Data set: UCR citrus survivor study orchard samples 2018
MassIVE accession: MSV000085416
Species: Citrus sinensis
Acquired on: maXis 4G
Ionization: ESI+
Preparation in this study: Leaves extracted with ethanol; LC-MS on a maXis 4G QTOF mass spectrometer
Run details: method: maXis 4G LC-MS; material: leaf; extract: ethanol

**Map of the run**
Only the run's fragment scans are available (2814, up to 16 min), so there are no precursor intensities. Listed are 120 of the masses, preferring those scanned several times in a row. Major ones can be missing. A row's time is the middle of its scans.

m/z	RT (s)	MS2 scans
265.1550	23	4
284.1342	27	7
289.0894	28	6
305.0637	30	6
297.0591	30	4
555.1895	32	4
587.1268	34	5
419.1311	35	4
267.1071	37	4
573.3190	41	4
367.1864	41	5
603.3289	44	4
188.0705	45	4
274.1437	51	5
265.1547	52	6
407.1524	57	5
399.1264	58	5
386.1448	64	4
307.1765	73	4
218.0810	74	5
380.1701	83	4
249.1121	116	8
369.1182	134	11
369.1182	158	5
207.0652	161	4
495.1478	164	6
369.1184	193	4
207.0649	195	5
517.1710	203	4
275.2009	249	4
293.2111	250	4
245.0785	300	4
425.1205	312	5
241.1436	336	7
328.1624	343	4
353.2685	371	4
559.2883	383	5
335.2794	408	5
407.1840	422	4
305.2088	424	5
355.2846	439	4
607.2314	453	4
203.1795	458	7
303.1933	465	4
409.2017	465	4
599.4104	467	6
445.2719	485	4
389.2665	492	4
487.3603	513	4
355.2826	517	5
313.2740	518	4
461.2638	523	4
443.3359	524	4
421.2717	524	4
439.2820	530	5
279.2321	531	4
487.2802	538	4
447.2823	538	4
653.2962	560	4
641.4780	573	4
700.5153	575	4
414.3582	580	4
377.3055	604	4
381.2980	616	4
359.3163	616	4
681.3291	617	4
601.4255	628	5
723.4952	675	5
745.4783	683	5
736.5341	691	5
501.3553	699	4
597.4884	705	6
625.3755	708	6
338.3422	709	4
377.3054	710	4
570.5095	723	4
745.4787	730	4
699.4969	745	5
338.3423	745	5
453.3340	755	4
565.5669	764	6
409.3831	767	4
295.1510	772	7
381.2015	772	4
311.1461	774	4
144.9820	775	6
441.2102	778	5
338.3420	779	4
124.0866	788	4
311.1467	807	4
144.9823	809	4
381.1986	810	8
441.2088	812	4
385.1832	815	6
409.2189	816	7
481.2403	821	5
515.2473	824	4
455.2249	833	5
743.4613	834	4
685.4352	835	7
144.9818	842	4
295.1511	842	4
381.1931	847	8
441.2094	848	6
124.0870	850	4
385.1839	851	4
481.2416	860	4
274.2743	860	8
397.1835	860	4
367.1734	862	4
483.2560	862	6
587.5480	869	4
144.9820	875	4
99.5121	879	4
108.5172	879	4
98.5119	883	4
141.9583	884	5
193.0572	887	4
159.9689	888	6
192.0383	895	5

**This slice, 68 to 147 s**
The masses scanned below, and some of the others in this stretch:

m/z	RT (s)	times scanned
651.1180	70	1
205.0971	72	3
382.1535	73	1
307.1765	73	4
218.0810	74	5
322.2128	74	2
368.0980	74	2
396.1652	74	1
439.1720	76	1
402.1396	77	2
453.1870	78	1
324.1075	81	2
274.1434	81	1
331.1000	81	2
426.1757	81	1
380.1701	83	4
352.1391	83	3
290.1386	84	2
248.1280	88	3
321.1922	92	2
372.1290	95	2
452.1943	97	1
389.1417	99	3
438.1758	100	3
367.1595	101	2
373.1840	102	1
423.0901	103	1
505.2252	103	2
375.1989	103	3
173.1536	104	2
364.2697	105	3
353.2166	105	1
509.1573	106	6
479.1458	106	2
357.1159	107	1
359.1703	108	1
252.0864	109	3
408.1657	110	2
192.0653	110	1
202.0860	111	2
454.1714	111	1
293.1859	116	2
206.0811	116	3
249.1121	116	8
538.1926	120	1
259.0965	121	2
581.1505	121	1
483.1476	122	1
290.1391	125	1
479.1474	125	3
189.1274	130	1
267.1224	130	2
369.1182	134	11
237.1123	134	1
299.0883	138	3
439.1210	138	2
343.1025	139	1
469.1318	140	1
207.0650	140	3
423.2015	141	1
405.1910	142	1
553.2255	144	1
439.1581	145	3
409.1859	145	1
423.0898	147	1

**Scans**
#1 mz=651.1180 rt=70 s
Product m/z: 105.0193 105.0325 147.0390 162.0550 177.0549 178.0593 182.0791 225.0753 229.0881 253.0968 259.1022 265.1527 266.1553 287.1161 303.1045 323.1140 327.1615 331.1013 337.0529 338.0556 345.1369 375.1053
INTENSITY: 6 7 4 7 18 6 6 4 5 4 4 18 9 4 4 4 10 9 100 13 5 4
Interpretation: Best ion formula, uncertain: C26H28NaO18+. This scan alone may not settle the call.
Peak formulas, by exact mass: m/z 337.0529 C13H14NaO9+ | m/z 331.1013 C14H19O9+ | m/z 303.1045 C11H20NaO8+ | m/z 259.1022 C8H19O9+ | m/z 225.0753 C11H13O5+ | m/z 177.0549 C10H9O3+ | m/z 105.0325 C7H5O+

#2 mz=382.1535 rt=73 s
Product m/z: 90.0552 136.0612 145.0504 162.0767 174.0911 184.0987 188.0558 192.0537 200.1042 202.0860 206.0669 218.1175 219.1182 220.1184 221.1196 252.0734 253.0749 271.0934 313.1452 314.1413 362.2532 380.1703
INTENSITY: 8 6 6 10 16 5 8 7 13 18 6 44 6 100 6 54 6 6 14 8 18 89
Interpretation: By mass alone: 145.0504 C7H5N4+, 90.0552 C3H8NO2+.

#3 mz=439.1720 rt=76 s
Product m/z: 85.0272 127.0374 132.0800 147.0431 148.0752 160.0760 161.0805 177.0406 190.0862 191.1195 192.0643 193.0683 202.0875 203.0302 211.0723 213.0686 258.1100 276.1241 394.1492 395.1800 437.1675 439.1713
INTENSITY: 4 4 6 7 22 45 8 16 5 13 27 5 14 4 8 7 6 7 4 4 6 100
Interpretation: Ion C20H27N2O9+, likely [M+H]+ of C20H26N2O9; structure open.
Possible structures for C20H26N2O9 [M+H]+ (probability): CNCCc1c[nH]c2ccc(OC3OC(COC(=O)CC(=O)O)C(O)C(O)C3O)cc12 (in silico): 12% | none of these: 88%
Peak formulas, by exact mass: m/z 439.1713 C20H27N2O9+ precursor | m/z 395.1800 C19H27N2O7+ (loss of CO2) | m/z 394.1492 C19H24NO8+ (loss of CH3NO) | m/z 276.1241 C18H16N2O+• | m/z 258.1100 C12H18O6+• | m/z 213.0686 C17H9+ | m/z 203.0302 C6H7N2O6+ | m/z 192.0643 C10H10NO3+ | m/z 190.0862 C11H12NO2+ | m/z 160.0760 C10H10NO+ | m/z 148.0752 C9H10NO+ | m/z 147.0431 C9H7O2+ | m/z 132.0800 C9H10N+

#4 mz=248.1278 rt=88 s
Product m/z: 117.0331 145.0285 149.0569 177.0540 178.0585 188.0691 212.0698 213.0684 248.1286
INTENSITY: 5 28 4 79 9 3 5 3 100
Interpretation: Composition C14H18NO3+; not identified further. This scan alone may not settle the call.
Peak formulas, by exact mass: m/z 248.1286 C14H18NO3+ precursor | m/z 177.0540 C10H9O3+ (loss of C4H9N) | m/z 145.0285 C9H5O2+ | m/z 117.0331 C8H5O+

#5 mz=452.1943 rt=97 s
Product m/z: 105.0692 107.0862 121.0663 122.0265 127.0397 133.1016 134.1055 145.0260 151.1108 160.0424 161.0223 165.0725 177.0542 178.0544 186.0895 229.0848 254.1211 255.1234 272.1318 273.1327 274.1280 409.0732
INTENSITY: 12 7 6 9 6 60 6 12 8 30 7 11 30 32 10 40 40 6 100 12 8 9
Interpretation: Precursor loses C6H12O6 to 272.1318. By mass alone: 133.1016 C10H13+, 105.0692 C8H9+.

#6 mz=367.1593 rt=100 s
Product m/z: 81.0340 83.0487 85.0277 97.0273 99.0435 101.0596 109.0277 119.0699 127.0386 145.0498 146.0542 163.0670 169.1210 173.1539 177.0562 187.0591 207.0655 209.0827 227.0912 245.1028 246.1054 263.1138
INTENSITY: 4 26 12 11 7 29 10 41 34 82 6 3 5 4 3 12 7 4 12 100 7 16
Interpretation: Ion C15H27O10+, likely [M+H]+ of C15H26O10; structure open. Class: Saccharolipids.
Peak formulas, by exact mass: m/z 187.0591 C8H11O5+ | m/z 173.1539 C10H21O2+ | m/z 145.0498 C6H9O4+ | m/z 127.0386 C6H7O3+ | m/z 119.0699 C5H11O3+ | m/z 109.0277 C6H5O2+ | m/z 101.0596 C5H9O2+ | m/z 99.0435 C5H7O2+ | m/z 97.0273 C5H5O2+ | m/z 85.0277 C4H5O2+ | m/z 83.0487 C5H7O+

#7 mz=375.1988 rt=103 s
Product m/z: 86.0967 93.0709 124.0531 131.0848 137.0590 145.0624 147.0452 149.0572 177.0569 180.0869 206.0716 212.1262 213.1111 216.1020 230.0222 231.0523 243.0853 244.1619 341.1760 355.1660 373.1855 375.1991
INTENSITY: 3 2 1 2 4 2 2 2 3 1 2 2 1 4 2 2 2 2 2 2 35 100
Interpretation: Best ion formula, uncertain: C16H32NaO8+. This ion alone may not settle the call.

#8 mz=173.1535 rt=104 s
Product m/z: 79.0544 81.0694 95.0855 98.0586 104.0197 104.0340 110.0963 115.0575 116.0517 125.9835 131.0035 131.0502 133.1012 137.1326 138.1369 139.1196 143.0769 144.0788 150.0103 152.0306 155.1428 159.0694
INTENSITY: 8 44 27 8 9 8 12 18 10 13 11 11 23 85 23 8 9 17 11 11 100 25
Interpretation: Ion C10H21O2+, likely [M+H]+ of C10H20O2; structure open.
Possible structures for C10H20O2 [M+H]+ (probability): Terpin, CC1(O)CCC(C(C)(C)O)CC1: 25% | Hydroxycitronellal, CC(CC=O)CCCC(C)(C)O: 14% | none of these: 61%
Peak formulas, by exact mass: m/z 155.1428 C10H19O+ (loss of H2O) | m/z 137.1326 C10H17+ (loss of 2 H2O) | m/z 95.0855 C7H11+ | m/z 81.0694 C6H9+ | m/z 79.0544 C6H7+

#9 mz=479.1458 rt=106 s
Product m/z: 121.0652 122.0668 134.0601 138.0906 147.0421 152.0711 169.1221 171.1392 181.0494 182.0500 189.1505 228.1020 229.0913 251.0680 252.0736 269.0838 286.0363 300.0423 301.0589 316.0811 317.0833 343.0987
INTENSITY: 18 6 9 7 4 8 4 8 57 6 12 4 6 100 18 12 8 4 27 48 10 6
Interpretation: Best ion formula, uncertain: C28H24NaO6+.
Peak formulas, by exact mass: m/z 251.0680 C14H12NaO3+ | m/z 181.0494 C9H9O4+ | m/z 147.0421 C7H8NaO2+ | m/z 121.0652 C8H9O+

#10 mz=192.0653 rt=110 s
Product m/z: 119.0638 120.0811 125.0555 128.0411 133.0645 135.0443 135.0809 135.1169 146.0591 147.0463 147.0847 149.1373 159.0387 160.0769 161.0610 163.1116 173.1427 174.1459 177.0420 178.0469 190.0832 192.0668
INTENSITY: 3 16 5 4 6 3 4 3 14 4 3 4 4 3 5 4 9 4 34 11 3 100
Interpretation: Precursor loses CH2O2 to 146.0591. Formula candidates: C10H10NO3+ 0.90. If right, neutral C10H9NO3, [M+H]+. Under C10H10NO3+: fragment formulas: 146.0591 C9H8NO+, 135.0443 C8H7O2+, 133.0645 C9H9O+, 120.0811 C8H10N+.

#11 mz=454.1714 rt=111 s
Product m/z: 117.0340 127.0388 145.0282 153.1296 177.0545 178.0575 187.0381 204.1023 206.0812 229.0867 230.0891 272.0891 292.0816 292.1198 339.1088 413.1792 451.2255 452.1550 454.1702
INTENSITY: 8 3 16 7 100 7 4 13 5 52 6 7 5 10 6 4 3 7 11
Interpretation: Ion C21H28NO10+, likely [M+H]+ of C21H27NO10; structure open.
Peak formulas, by exact mass: m/z 454.1702 C21H28NO10+ precursor | m/z 292.0816 C14H14NO6+ | m/z 206.0812 C11H12NO3+ | m/z 204.1023 C12H14NO2+ | m/z 177.0545 C10H9O3+ | m/z 145.0282 C9H5O2+ | m/z 117.0340 C8H5O+

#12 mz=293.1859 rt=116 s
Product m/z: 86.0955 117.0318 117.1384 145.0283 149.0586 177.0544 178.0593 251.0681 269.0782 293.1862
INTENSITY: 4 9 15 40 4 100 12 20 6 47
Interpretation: Ion C16H25N2O3+, likely [M+H]+ of C16H24N2O3; structure open. Class: Cinnamic acids and derivatives.
Possible structures for C16H24N2O3 [M+H]+ (probability): CNCCCCCNC(=O)C=Cc1ccc(O)c(OC)c1 (in silico): 12% | COc1cc(C=CC(=O)NCCCCCCN)ccc1O (in silico): 7% | none of these: 81%
Peak formulas, by exact mass: m/z 293.1862 C16H25N2O3+ precursor | m/z 177.0544 C10H9O3+ | m/z 149.0586 C9H9O2+ | m/z 145.0283 C9H5O2+ | m/z 117.1384 C6H17N2+

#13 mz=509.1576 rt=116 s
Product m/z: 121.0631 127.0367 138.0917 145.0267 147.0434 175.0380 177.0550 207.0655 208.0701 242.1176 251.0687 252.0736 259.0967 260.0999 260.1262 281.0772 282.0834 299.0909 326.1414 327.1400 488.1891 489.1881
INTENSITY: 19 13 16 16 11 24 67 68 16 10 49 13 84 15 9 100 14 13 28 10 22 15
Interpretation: By mass alone: 138.0917 C8H12NO+.

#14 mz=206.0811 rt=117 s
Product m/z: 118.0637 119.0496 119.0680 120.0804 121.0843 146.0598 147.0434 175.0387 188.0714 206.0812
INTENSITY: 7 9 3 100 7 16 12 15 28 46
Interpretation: Ion C11H12NO3+, likely [M+H]+ of C11H11NO3; structure open.
Peak formulas, by exact mass: m/z 206.0812 C11H12NO3+ precursor | m/z 175.0387 C10H7O3+ (loss of CH5N) | m/z 147.0434 C9H7O2+ (loss of C2H5NO) | m/z 146.0598 C9H8NO+ (loss of C2H4O2) | m/z 120.0804 C8H10N+ (loss of C3H2O3) | m/z 119.0496 C8H7O+ (loss of C3H5NO2)

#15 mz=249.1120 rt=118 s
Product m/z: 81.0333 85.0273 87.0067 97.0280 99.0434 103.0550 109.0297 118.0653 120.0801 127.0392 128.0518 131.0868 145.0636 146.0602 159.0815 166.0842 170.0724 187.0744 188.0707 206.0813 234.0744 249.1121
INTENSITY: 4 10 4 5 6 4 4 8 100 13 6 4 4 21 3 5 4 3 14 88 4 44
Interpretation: By mass alone: 127.0392 C6H7O3+, 120.0801 C8H10N+, 118.0653 C8H8N+.

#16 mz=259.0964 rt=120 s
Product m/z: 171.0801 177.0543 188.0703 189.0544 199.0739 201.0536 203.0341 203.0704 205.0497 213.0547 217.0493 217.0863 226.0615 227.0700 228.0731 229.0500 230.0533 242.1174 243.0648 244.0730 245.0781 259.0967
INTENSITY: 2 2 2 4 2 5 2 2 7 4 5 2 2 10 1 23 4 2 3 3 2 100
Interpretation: Composition C15H15O4+; not identified further. Class: Coumarins and derivatives.
Peak formulas, by exact mass: m/z 259.0967 C15H15O4+ precursor | m/z 244.0730 C14H12O4+• | m/z 243.0648 C14H11O4+ (loss of CH4) | m/z 229.0500 C13H9O4+ (loss of C2H6) | m/z 227.0700 C14H11O3+ (loss of CH4O) | m/z 217.0863 C13H13O3+ (loss of C2H2O) | m/z 217.0493 C12H9O4+ (loss of C3H6) | m/z 213.0547 C13H9O3+ (loss of C2H6O) | m/z 205.0497 C11H9O4+ (loss of C4H6) | m/z 203.0704 C12H11O3+ (loss of C3H4O) | m/z 203.0341 C11H7O4+ (loss of C4H8) | m/z 201.0536 C12H9O3+ (loss of C3H6O) | m/z 189.0544 C11H9O3+ (loss of C4H6O) | m/z 177.0543 C10H9O3+ (loss of C5H6O) | m/z 171.0801 C12H11O+ (loss of C3H4O3)

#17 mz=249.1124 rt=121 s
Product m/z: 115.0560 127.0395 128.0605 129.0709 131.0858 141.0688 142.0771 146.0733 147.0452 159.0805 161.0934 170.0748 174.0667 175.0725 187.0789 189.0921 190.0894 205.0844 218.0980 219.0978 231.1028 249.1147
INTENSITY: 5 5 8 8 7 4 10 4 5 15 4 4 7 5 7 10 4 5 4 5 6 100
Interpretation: Precursor loses C2H4O2 to 189.0921. By mass alone: 131.0858 C10H11+.

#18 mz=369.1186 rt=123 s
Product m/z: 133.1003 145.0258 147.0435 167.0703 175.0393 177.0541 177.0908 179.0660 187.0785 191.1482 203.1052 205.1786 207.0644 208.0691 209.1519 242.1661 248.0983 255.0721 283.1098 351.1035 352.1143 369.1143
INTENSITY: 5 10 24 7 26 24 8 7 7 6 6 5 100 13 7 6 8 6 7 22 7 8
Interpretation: Ion C17H21O9+, likely [M+H]+ of C17H20O9; structure open.
Peak formulas, by exact mass: m/z 369.1143 C17H21O9+ precursor | m/z 207.0644 C11H11O4+ | m/z 177.0908 C11H13O2+ | m/z 177.0541 C10H9O3+ | m/z 175.0393 C10H7O3+ | m/z 167.0703 C9H11O3+ | m/z 147.0435 C9H7O2+ | m/z 133.1003 C10H13+

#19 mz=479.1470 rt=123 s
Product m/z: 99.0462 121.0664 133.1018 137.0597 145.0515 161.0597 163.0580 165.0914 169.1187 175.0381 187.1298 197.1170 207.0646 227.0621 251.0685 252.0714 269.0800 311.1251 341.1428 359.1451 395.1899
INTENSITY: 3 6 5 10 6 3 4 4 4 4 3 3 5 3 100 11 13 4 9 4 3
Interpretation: Composition C28H24NaO6+; not identified further. This scan alone may not settle the call.
Peak formulas, by exact mass: m/z 269.0800 C16H13O4+ | m/z 251.0685 C14H12NaO3+ | m/z 207.0646 C11H11O4+ | m/z 175.0381 C10H7O3+ | m/z 137.0597 C8H9O2+ | m/z 133.1018 C10H13+

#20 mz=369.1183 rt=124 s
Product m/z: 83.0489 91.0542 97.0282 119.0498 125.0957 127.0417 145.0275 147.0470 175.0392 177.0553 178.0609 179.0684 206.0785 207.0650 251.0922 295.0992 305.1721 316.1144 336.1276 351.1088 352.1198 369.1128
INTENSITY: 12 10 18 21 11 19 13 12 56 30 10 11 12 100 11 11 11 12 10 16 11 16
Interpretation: Ion C17H21O9+, likely [M+H]+ of C17H20O9; structure open. Class: Cinnamic acids and derivatives.
Peak formulas, by exact mass: m/z 316.1144 C14H20O8+• | m/z 207.0650 C11H11O4+ | m/z 177.0553 C10H9O3+ | m/z 175.0392 C10H7O3+ | m/z 145.0275 C9H5O2+ | m/z 125.0957 C8H13O+ | m/z 119.0498 C8H7O+ | m/z 97.0282 C5H5O2+ | m/z 91.0542 C7H7+ | m/z 83.0489 C5H7O+

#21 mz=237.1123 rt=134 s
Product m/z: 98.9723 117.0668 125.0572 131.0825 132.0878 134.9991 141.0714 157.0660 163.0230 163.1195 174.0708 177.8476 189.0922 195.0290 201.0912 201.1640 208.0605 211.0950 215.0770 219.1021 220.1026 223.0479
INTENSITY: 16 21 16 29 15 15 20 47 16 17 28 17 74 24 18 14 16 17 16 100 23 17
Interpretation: Best ion formula, uncertain: C13H17O4+. Some main peaks are unassigned, so the spectrum may be mixed.

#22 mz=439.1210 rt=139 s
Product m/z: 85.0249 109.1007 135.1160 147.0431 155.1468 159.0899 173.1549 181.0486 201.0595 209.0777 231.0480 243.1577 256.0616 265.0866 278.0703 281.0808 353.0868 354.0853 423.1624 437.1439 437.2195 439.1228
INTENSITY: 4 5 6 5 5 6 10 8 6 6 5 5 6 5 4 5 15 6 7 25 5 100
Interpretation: Composition C18H24NaO11+; not identified further. This scan alone may not settle the call.

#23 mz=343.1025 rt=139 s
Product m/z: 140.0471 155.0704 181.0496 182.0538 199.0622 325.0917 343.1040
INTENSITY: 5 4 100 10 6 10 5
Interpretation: [M+H-H2O]+ of C15H20O10; a weak lead is COc1cc(C(=O)OCC2OC(O)C(O)C(O)C2O)cc(OC)c1O or something close to it. Class: Tannins.
Peak formulas, by exact mass: m/z 343.1040 C15H19O9+ precursor | m/z 325.0917 C15H17O8+ (loss of H2O) | m/z 181.0496 C9H9O4+

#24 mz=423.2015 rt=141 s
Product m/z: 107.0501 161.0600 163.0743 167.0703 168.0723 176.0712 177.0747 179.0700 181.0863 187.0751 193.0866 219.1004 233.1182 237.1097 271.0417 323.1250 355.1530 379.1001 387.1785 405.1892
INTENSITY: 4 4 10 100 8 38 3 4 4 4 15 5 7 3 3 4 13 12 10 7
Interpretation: [M+H]+ of C22H30O8; a weak lead is 5,5'-Dimethoxysecoisolariciresinol, COc1cc(CC(CO)C(CO)Cc2cc(OC)c(O)c(OC)c2)cc(OC)c1O or something close to it. Class: Dibenzylbutane lignans.
Possible structures for C22H30O8 [M+H]+ (probability): 5,5'-Dimethoxysecoisolariciresinol, COc1cc(CC(CO)C(CO)Cc2cc(OC)c(O)c(OC)c2)cc(OC)c1O: 36% | none of these: 64%
Peak formulas, by exact mass: m/z 405.1892 C22H29O7+ (loss of H2O) | m/z 387.1785 C22H27O6+ (loss of 2 H2O) | m/z 355.1530 C21H23O5+ | m/z 219.1004 C13H15O3+ | m/z 187.0751 C12H11O2+ | m/z 167.0703 C9H11O3+ | m/z 163.0743 C10H11O2+

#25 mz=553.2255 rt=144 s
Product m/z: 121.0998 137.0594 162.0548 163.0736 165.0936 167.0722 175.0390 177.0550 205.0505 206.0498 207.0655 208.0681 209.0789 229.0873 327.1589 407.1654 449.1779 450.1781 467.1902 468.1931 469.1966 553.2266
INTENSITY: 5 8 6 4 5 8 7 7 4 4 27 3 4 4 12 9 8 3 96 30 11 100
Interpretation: Composition C25H38NaO12+; not identified further. This scan alone may not settle the call.
Peak formulas, by exact mass: m/z 553.2266 C25H38NaO12+ precursor | m/z 467.1902 C23H31O10+ | m/z 407.1654 C19H28NaO8+ | m/z 209.0789 C9H14NaO4+ | m/z 207.0655 C11H11O4+ | m/z 177.0550 C10H9O3+ | m/z 175.0390 C10H7O3+ | m/z 137.0594 C8H9O2+

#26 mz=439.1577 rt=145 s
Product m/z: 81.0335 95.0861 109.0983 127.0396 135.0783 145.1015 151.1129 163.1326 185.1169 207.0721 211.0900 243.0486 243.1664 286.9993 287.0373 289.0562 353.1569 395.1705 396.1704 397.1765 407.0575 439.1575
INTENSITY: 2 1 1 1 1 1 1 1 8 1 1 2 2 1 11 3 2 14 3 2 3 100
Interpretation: Ion C19H28NaO10+, likely [M+Na]+ of C19H28O10; structure open.
Peak formulas, by exact mass: m/z 439.1575 C19H28NaO10+ precursor | m/z 353.1569 C16H26NaO7+ (loss of C3H2O3) | m/z 289.0562 C11H13O9+ | m/z 287.0373 C9H12NaO9+ | m/z 286.9993 C8H8NaO10+ | m/z 243.0486 C10H11O7+ | m/z 185.1169 C10H17O3+ | m/z 163.1326 C8H19O3+ | m/z 145.1015 C11H13+ | m/z 135.0783 C7H12NaO+ | m/z 127.0396 C6H7O3+ | m/z 95.0861 C7H11+ | m/z 81.0335 C5H5O+

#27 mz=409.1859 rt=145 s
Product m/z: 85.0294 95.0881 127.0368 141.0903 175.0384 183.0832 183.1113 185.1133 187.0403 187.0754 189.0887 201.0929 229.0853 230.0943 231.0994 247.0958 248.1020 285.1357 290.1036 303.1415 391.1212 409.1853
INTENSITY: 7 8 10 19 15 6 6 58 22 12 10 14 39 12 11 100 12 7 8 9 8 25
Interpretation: Best ion formula, uncertain: C21H29O8+.
Peak formulas, by exact mass: m/z 409.1853 C21H29O8+ precursor | m/z 247.0958 C14H15O4+ | m/z 230.0943 C14H14O3+• | m/z 229.0853 C14H13O3+ | m/z 187.0754 C12H11O2+ | m/z 175.0384 C10H7O3+ | m/z 141.0903 C8H13O2+

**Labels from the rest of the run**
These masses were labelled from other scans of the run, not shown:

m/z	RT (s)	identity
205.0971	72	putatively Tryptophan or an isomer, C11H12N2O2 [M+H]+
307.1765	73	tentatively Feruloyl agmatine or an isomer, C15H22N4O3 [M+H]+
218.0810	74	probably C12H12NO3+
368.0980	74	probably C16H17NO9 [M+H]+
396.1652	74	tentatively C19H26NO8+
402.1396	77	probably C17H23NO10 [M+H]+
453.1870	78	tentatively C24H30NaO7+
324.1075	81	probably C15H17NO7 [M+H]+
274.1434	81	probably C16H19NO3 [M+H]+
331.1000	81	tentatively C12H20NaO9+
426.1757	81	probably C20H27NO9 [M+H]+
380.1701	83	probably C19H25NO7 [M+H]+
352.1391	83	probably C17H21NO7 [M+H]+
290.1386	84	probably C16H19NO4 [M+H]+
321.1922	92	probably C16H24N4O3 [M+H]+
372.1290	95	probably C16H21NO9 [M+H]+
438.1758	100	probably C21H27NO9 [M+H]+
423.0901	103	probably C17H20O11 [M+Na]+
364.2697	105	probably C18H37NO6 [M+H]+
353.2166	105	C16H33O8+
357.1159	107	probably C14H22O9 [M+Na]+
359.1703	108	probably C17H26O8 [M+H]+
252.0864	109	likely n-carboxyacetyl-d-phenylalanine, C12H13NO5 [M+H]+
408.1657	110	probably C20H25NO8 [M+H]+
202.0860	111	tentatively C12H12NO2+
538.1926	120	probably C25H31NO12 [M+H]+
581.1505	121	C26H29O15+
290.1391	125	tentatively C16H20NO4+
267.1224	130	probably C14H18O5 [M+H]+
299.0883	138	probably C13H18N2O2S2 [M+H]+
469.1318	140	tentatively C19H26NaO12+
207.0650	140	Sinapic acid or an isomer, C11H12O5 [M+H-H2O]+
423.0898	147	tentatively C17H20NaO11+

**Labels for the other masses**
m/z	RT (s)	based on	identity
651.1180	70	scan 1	tentatively C26H28NaO18+
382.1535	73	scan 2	not assigned
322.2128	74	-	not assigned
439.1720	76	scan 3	probably C20H26N2O9 [M+H]+
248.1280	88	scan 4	probably C14H18NO3+
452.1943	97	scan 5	not assigned
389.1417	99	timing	probably [M+Na]+ of the molecule that gives 367.1595 (C15H26O10)
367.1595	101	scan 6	probably C15H26O10 [M+H]+
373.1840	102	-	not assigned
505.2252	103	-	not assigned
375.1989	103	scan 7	tentatively C16H32NaO8+
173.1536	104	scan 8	probably C10H20O2 [M+H]+
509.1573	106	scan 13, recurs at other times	not assigned (perhaps background, or a peak's tail)
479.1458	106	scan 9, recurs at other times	tentatively C28H24NaO6+ (perhaps background, or a peak's tail)
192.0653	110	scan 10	not assigned
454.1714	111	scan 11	probably C21H27NO10 [M+H]+
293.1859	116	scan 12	probably C16H24N2O3 [M+H]+
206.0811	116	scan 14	probably C11H11NO3 [M+H]+
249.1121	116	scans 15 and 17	not assigned
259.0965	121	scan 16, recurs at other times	C15H15O4+ (perhaps background, or a peak's tail)
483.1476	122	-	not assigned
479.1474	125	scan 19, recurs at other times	probably C28H24NaO6+ (perhaps background, or a peak's tail)
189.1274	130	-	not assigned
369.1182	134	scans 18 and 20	probably C17H20O9 [M+H]+
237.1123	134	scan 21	tentatively C13H17O4+ (the spectrum may be mixed)
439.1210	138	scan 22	probably C18H24NaO11+
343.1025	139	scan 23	tentatively COc1cc(C(=O)OCC2OC(O)C(O)C(O)C2O)cc(OC)c1O or an isomer, C15H20O10 [M+H-H2O]+
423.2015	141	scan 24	tentatively 5,5'-Dimethoxysecoisolariciresinol or an isomer, C22H30O8 [M+H]+
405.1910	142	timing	probably [M+H-H2O]+ of the molecule that gives 423.2015 (tentatively 5,5'-Dimethoxysecoisolariciresinol or an isomer)
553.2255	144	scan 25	probably C25H38NaO12+
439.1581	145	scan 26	probably C19H28O10 [M+Na]+
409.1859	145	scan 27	tentatively C21H29O8+

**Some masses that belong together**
- At 101 s, 2 masses probably come from one molecule, C15H26O10: 367.1595 [M+H]+ and 389.1417 [M+Na]+.
- At 141 s, 2 masses probably come from one molecule, tentatively 5,5'-Dimethoxysecoisolariciresinol or an isomer (C22H30O8): 423.2015 [M+H]+ and 405.1910 [M+H-H2O]+.